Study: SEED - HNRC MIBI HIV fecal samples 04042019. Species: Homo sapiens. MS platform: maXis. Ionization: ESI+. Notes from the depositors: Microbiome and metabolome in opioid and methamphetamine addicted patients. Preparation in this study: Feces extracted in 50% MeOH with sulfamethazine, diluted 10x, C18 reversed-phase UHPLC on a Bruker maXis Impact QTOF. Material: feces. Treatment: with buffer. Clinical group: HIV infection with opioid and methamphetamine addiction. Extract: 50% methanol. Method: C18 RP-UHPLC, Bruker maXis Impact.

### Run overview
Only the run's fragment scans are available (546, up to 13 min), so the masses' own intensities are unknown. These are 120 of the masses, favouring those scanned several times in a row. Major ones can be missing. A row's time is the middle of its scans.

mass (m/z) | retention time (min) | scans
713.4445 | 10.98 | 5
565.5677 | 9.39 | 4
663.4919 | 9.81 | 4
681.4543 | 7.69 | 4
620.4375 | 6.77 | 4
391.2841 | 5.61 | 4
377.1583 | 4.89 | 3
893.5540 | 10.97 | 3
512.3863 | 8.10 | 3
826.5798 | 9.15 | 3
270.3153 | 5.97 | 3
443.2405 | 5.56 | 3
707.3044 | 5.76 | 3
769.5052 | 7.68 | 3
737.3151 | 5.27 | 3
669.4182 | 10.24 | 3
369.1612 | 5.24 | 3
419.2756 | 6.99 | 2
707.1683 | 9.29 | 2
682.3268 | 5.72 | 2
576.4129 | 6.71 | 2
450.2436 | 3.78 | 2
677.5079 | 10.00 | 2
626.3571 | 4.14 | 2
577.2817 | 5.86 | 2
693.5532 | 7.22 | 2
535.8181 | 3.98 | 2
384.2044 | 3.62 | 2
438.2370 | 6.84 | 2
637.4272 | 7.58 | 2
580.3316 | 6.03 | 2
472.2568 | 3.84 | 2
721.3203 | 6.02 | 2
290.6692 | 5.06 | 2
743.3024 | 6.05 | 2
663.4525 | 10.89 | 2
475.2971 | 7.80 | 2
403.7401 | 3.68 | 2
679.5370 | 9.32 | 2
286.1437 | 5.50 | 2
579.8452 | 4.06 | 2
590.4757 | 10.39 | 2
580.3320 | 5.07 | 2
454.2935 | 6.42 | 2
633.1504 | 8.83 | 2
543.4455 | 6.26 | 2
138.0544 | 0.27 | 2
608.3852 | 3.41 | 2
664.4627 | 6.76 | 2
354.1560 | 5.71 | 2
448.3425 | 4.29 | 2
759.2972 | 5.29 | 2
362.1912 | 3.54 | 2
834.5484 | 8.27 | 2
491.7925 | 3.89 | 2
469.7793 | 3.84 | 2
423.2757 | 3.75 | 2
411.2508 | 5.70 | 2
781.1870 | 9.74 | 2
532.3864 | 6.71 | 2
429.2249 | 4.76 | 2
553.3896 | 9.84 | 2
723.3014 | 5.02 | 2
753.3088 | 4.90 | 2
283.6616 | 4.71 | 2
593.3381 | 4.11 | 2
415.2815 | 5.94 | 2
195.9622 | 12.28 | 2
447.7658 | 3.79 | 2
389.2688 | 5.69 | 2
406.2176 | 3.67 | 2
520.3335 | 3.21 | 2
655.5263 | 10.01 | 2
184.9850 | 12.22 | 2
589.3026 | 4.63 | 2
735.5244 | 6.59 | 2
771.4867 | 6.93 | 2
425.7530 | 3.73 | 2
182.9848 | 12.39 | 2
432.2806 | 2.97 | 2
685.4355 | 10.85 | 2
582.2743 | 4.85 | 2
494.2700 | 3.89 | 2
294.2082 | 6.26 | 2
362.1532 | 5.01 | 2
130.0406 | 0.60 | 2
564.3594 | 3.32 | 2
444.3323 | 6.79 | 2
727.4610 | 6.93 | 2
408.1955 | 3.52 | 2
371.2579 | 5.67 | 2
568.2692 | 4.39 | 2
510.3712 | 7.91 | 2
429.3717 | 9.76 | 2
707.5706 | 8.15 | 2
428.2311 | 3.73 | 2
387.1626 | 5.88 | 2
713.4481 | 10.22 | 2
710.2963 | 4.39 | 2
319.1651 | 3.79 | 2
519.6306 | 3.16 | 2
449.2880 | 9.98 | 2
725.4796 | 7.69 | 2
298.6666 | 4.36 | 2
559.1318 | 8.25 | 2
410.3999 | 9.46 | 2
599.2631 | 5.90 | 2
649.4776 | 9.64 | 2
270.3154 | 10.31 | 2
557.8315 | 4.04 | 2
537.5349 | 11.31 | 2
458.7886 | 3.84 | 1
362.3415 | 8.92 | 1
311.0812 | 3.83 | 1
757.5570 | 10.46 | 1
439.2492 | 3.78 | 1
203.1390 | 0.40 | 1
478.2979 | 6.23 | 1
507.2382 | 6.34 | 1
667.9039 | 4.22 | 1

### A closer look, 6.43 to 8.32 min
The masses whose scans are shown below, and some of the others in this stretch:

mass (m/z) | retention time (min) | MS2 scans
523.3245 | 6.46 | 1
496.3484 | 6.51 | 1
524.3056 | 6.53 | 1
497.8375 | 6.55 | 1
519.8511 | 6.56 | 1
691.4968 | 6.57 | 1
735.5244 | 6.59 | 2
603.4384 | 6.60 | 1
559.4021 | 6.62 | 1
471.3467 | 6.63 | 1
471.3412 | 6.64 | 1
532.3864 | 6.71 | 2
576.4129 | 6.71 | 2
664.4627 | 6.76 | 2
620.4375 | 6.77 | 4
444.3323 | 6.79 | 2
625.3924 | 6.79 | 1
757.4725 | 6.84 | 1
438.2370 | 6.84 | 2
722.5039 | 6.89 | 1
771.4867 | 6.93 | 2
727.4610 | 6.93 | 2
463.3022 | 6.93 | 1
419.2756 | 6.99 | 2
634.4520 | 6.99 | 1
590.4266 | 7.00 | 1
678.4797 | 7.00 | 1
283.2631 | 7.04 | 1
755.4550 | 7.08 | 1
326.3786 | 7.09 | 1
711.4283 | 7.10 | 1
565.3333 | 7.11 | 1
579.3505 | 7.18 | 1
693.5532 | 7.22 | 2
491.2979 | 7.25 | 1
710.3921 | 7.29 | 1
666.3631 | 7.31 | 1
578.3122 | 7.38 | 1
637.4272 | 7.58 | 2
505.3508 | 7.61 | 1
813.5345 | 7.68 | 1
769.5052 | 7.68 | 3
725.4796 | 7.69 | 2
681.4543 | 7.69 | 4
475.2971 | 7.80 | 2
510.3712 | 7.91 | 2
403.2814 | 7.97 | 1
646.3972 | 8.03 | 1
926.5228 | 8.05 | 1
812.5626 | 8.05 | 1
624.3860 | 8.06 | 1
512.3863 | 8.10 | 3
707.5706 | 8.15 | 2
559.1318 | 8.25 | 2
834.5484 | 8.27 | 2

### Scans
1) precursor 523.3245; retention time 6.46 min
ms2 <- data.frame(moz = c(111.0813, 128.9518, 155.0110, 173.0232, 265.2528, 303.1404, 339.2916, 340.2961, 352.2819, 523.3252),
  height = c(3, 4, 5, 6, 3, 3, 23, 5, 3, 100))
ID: Composition C27H48NaO8+; not identified further. Another ion of the same compound would help confirm this.

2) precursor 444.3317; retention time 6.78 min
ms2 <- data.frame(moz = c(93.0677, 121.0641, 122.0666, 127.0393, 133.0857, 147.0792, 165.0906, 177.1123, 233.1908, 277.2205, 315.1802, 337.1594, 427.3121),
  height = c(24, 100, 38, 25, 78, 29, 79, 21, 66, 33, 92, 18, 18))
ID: Tentatively CC(C)(C)CC(C)(C)c1ccc(OCCOCCOCCOCCOCCO)cc1 (C24H42O6, [M+NH4]+). Estimated probability 0.68. Class: Benzene and substituted derivatives.
Peaks: 315.1802 = C16H27O6+; 165.0906 = C10H13O2+; 147.0792 = C10H11O+; 127.0393 = C6H7O3+; 121.0641 = C8H9O+
Chance of each structure for C24H42O6 [M+NH4]+: CC(C)(C)CC(C)(C)c1ccc(OCCOCCOCCOCCOCCO)cc1 (68%); CCCCCC(C)(C)c1ccc(OCCOCCOCCOCCOCCO)cc1 (4%); something else (28%)

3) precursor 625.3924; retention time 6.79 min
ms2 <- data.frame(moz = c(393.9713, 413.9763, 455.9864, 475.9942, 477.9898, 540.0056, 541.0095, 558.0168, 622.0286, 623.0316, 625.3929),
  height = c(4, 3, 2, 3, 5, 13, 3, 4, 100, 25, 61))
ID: Composition C32H58NaO10+; not identified further. Another ion of the same compound would help confirm this. Much of the strong signal is not assigned to this ion.

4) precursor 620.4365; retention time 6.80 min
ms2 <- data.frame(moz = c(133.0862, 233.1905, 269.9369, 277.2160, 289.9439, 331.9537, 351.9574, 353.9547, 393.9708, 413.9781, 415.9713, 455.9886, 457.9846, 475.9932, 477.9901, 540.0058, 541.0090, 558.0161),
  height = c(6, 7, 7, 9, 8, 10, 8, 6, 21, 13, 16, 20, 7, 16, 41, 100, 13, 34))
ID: Composition C32H62NO10+; not identified further. This scan alone may not settle the call. Much of the strong signal is not assigned to this ion.

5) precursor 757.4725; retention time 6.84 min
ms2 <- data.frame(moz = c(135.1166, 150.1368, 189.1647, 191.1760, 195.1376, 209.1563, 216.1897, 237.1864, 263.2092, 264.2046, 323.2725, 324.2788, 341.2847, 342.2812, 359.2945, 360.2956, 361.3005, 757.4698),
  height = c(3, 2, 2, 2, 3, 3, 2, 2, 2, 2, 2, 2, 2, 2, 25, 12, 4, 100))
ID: Tentative composition C38H70NaO13+. Another ion of the same compound would help confirm this. Estimated probability 0.73.
Peaks: 359.2945 = C24H39O2+; 323.2725 = C24H35+; 195.1376 = C12H19O2+; 135.1166 = C10H15+

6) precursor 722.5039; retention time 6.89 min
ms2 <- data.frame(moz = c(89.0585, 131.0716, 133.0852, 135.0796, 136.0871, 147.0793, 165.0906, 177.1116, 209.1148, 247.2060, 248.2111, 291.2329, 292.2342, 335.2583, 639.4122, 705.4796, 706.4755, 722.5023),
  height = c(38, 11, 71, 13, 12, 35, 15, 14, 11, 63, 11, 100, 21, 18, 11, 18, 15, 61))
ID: Composition C37H72NO12+; not identified further. Estimated probability 0.97.
Peaks: 722.5023 = C37H72NO12+ precursor; 705.4796 = C37H69O12+ loss of NH3; 335.2583 = C21H35O3+; 247.2060 = C17H27O+; 177.1116 = C8H17O4+; 165.0906 = C10H13O2+; 147.0793 = C10H11O+; 136.0871 = C9H12O+•; 135.0796 = C9H11O+; 133.0852 = C6H13O3+; 89.0585 = C4H9O2+

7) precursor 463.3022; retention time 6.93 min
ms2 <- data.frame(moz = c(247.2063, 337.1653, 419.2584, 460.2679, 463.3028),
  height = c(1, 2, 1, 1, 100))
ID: Tentative composition C25H44NaO6+. This scan alone may not settle the call.

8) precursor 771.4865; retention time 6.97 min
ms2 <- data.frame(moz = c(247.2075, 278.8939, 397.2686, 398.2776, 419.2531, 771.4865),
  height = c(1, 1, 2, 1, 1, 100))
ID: Tentative composition C39H72NaO13+. Another ion of the same compound would help confirm this. Estimated probability 0.57.

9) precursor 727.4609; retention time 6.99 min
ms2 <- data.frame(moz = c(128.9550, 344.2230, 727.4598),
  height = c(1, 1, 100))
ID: Composition C37H68NaO12+; not identified further. Another ion of the same compound would help confirm this.

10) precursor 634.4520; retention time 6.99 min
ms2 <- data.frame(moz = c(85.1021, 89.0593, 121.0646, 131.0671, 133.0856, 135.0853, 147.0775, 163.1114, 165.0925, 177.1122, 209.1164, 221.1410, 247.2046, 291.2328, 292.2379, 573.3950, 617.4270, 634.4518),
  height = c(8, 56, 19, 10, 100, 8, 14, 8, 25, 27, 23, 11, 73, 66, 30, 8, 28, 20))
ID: Tentatively Nonoxynol-9, CCCCCCCCCc1ccc(OCCOCCOCCOCCOCCOCCOCCOCCOCCO)cc1 (C33H60O10, [M+NH4]+). Estimated probability 0.53. Class: Phenol ethers.
Peaks: 634.4518 = C33H64NO10+ precursor; 617.4270 = C33H61O10+ loss of NH3; 573.3950 = C31H57O9+ loss of C2H7NO; 247.2046 = C17H27O+; 221.1410 = C13H19NO2+•; 209.1164 = C12H17O3+; 177.1122 = C8H17O4+; 163.1114 = C11H15O+; 133.0856 = C6H13O3+; 121.0646 = C8H9O+; 89.0593 = C4H9O2+
Chance of each structure for C33H60O10 [M+NH4]+: Nonoxynol-9, CCCCCCCCCc1ccc(OCCOCCOCCOCCOCCOCCOCCOCCOCCO)cc1 (53%); CCC(C)CCC(CC)c1ccc(OCCOCCOCCOCCOCCOCCOCCOCCOCCO)cc1 (7%); CCC(C)CC(C)(CC)c1ccc(OCCOCCOCCOCCOCCOCCOCCOCCOCCO)cc1 (6%); CCCCCCC(C)(C)c1ccc(OCCOCCOCCOCCOCCOCCOCCOCCOCCO)cc1 (5%); something else (29%)

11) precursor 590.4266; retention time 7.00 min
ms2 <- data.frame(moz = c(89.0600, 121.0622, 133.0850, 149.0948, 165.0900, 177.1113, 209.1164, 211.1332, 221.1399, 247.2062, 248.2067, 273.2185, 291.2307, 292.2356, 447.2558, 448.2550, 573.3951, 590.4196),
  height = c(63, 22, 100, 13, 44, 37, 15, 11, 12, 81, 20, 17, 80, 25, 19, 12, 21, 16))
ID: [M+NH4]+ of C31H56O9; a weak lead is CCCCCCCCCc1ccc(OCCOCCOCCOCCOCCOCCOCCOCCO)cc1 or something close to it. Estimated probability 0.52. Class: Phenol ethers.
Peaks: 590.4196 = C31H60NO9+ precursor; 573.3951 = C31H57O9+ loss of NH3; 447.2558 = C22H39O9+; 291.2307 = C19H31O2+; 211.1332 = C12H19O3+; 209.1164 = C12H17O3+; 165.0900 = C10H13O2+; 149.0948 = C10H13O+
Chance of each structure for C31H56O9 [M+NH4]+: CCCCCCCCCc1ccc(OCCOCCOCCOCCOCCOCCOCCOCCO)cc1 (30%); CCCCCCC(C)(C)c1ccc(OCCOCCOCCOCCOCCOCCOCCOCCO)cc1 (20%); something else (50%)

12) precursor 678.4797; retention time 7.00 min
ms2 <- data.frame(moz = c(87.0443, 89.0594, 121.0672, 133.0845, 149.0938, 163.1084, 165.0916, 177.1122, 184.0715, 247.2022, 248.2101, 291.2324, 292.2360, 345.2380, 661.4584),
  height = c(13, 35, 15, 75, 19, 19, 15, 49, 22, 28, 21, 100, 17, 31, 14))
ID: Tentative composition C35H68NO11+. This scan alone may not settle the call.

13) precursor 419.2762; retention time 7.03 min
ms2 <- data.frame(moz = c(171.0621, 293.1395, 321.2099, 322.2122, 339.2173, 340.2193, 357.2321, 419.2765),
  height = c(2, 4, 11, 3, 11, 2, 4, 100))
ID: Tentative composition C23H40NaO5+. This scan alone may not settle the call.

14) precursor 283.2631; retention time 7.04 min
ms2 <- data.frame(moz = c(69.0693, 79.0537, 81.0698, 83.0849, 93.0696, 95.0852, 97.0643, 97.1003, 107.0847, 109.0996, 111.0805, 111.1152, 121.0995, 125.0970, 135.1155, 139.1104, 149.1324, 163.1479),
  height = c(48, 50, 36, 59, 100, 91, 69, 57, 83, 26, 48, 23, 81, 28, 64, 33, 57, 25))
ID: Ion C18H35O2+, likely [M+H]+ of C18H34O2; structure open. Estimated probability 0.85. Class: Fatty Acyls.
Peaks: 149.1324 = C11H17+; 139.1104 = C9H15O+; 135.1155 = C10H15+; 111.0805 = C7H11O+; 107.0847 = C8H11+; 97.1003 = C7H13+; 97.0643 = C6H9O+; 95.0852 = C7H11+; 93.0696 = C7H9+; 83.0849 = C6H11+; 81.0698 = C6H9+; 79.0537 = C6H7+; 69.0693 = C5H9+

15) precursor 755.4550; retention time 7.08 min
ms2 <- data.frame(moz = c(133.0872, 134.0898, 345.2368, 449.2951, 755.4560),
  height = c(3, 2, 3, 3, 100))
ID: Composition C38H68NaO13+; not identified further. Another ion of the same compound would help confirm this.

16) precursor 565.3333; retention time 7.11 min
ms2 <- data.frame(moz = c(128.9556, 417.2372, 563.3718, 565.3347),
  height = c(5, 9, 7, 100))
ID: Tentative composition C29H50NaO9+. Another ion of the same compound would help confirm this.

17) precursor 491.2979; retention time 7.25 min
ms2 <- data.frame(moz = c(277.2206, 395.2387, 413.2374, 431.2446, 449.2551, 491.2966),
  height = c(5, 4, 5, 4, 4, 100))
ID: Tentative composition C26H44NaO7+. This scan alone may not settle the call.

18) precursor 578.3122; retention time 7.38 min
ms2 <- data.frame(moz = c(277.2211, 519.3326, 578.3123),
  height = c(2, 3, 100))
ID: Tentative composition C29H49NNaO7S+. Another ion of the same compound would help confirm this.

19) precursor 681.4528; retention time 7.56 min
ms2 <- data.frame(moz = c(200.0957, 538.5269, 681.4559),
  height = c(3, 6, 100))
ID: Tentative composition C36H66NaO10+. Another ion of the same compound would help confirm this.

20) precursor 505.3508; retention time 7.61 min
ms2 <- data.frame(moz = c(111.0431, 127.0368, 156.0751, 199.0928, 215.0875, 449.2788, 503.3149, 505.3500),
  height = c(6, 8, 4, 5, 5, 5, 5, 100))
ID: Tentative composition C28H50NaO6+. This scan alone may not settle the call. Estimated probability 0.72.
Peaks: 505.3500 = C28H50NaO6+ precursor; 215.0875 = C8H16NaO5+; 199.0928 = C8H16NaO4+; 127.0368 = C4H8NaO3+; 111.0431 = C6H7O2+

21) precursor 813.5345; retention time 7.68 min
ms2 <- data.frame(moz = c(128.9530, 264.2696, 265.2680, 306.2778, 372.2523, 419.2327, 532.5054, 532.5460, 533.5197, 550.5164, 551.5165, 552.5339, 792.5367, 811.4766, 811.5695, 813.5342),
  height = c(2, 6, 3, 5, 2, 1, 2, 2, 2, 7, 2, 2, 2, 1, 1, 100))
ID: Tentative composition C42H78NaO13+. Another ion of the same compound would help confirm this.

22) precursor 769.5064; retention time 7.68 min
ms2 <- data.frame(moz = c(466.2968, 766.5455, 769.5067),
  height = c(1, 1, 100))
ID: Composition C40H74NaO12+; not identified further. Another ion of the same compound would help confirm this.

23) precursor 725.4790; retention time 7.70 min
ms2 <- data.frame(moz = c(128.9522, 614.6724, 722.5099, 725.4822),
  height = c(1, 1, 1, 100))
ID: Composition C38H70NaO11+; not identified further. Another ion of the same compound would help confirm this.

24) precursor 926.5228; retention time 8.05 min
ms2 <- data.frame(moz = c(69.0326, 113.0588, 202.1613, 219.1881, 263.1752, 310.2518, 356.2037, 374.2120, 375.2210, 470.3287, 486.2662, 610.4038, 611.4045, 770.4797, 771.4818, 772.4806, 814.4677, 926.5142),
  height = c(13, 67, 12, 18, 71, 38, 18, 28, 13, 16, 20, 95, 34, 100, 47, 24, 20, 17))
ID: No confident formula. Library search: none.

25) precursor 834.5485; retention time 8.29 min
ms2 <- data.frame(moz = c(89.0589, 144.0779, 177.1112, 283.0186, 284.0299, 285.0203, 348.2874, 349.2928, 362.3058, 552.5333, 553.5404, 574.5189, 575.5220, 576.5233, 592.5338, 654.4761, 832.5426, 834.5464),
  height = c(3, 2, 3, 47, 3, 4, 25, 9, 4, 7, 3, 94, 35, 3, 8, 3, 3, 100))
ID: Tentatively the lipid PI-Cer 35:0;O3 (C41H82NO12P, [M+Na]+). Another ion of the same compound would help confirm this. Estimated probability 0.67.
Peaks: 552.5333 = C35H70NO3+

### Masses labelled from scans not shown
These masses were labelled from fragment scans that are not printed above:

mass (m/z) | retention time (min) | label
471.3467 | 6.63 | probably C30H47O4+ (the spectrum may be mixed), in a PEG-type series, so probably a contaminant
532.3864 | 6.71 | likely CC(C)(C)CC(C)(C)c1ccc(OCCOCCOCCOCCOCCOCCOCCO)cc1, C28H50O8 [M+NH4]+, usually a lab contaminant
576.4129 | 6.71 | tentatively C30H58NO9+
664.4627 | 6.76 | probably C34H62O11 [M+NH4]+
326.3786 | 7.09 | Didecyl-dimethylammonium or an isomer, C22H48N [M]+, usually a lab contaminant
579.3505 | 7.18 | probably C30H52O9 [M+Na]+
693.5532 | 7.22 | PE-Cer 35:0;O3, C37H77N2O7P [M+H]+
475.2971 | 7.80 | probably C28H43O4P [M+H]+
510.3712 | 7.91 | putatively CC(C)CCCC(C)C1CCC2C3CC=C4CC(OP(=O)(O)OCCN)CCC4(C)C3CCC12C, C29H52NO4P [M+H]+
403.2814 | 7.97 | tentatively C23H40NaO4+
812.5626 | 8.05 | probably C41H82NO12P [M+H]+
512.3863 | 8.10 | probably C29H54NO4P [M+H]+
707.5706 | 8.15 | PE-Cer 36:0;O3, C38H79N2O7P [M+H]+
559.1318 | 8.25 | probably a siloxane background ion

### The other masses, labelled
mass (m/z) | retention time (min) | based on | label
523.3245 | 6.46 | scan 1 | probably C27H48NaO8+
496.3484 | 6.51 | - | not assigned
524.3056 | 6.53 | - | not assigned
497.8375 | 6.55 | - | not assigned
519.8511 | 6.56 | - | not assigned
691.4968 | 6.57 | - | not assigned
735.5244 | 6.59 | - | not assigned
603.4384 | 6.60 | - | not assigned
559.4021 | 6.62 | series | probably an ethoxylated polymer, in a series 44.026 Da apart in neutral mass
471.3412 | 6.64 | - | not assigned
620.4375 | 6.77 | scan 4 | probably C32H62NO10+ (the spectrum may be mixed)
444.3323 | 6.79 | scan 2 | tentatively CC(C)(C)CC(C)(C)c1ccc(OCCOCCOCCOCCOCCO)cc1, C24H42O6 [M+NH4]+, usually a lab contaminant
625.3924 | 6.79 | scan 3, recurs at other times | probably C32H58NaO10+ (the spectrum may be mixed) (perhaps background, or a peak's tail)
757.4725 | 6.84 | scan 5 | tentatively C38H70NaO13+
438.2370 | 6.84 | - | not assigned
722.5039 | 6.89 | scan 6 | C37H72NO12+
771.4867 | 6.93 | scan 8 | tentatively C39H72NaO13+
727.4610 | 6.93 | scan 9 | probably C37H68NaO12+
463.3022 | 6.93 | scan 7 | tentatively C25H44NaO6+
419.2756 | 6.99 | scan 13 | tentatively C23H40NaO5+
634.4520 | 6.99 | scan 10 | tentatively Nonoxynol-9, C33H60O10 [M+NH4]+, usually a lab contaminant
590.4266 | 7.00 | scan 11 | tentatively CCCCCCCCCc1ccc(OCCOCCOCCOCCOCCOCCOCCOCCO)cc1 or an isomer, C31H56O9 [M+NH4]+, usually a lab contaminant
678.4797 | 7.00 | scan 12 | tentatively C35H68NO11+
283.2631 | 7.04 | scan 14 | probably C18H34O2 [M+H]+
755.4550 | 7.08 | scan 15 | probably C38H68NaO13+
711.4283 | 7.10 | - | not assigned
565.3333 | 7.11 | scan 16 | tentatively C29H50NaO9+
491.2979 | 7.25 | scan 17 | tentatively C26H44NaO7+
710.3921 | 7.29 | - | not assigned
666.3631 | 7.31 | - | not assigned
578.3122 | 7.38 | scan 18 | tentatively C29H49NNaO7S+
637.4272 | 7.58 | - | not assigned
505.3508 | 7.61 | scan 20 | tentatively C28H50NaO6+
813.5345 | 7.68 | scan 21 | tentatively C42H78NaO13+
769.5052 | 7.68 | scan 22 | probably C40H74NaO12+
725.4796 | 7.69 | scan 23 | probably C38H70NaO11+
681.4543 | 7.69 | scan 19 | tentatively C36H66NaO10+
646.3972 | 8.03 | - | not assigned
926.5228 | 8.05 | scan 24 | not assigned
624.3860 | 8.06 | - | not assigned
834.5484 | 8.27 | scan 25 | tentatively PI-Cer 35:0;O3, C41H82NO12P [M+Na]+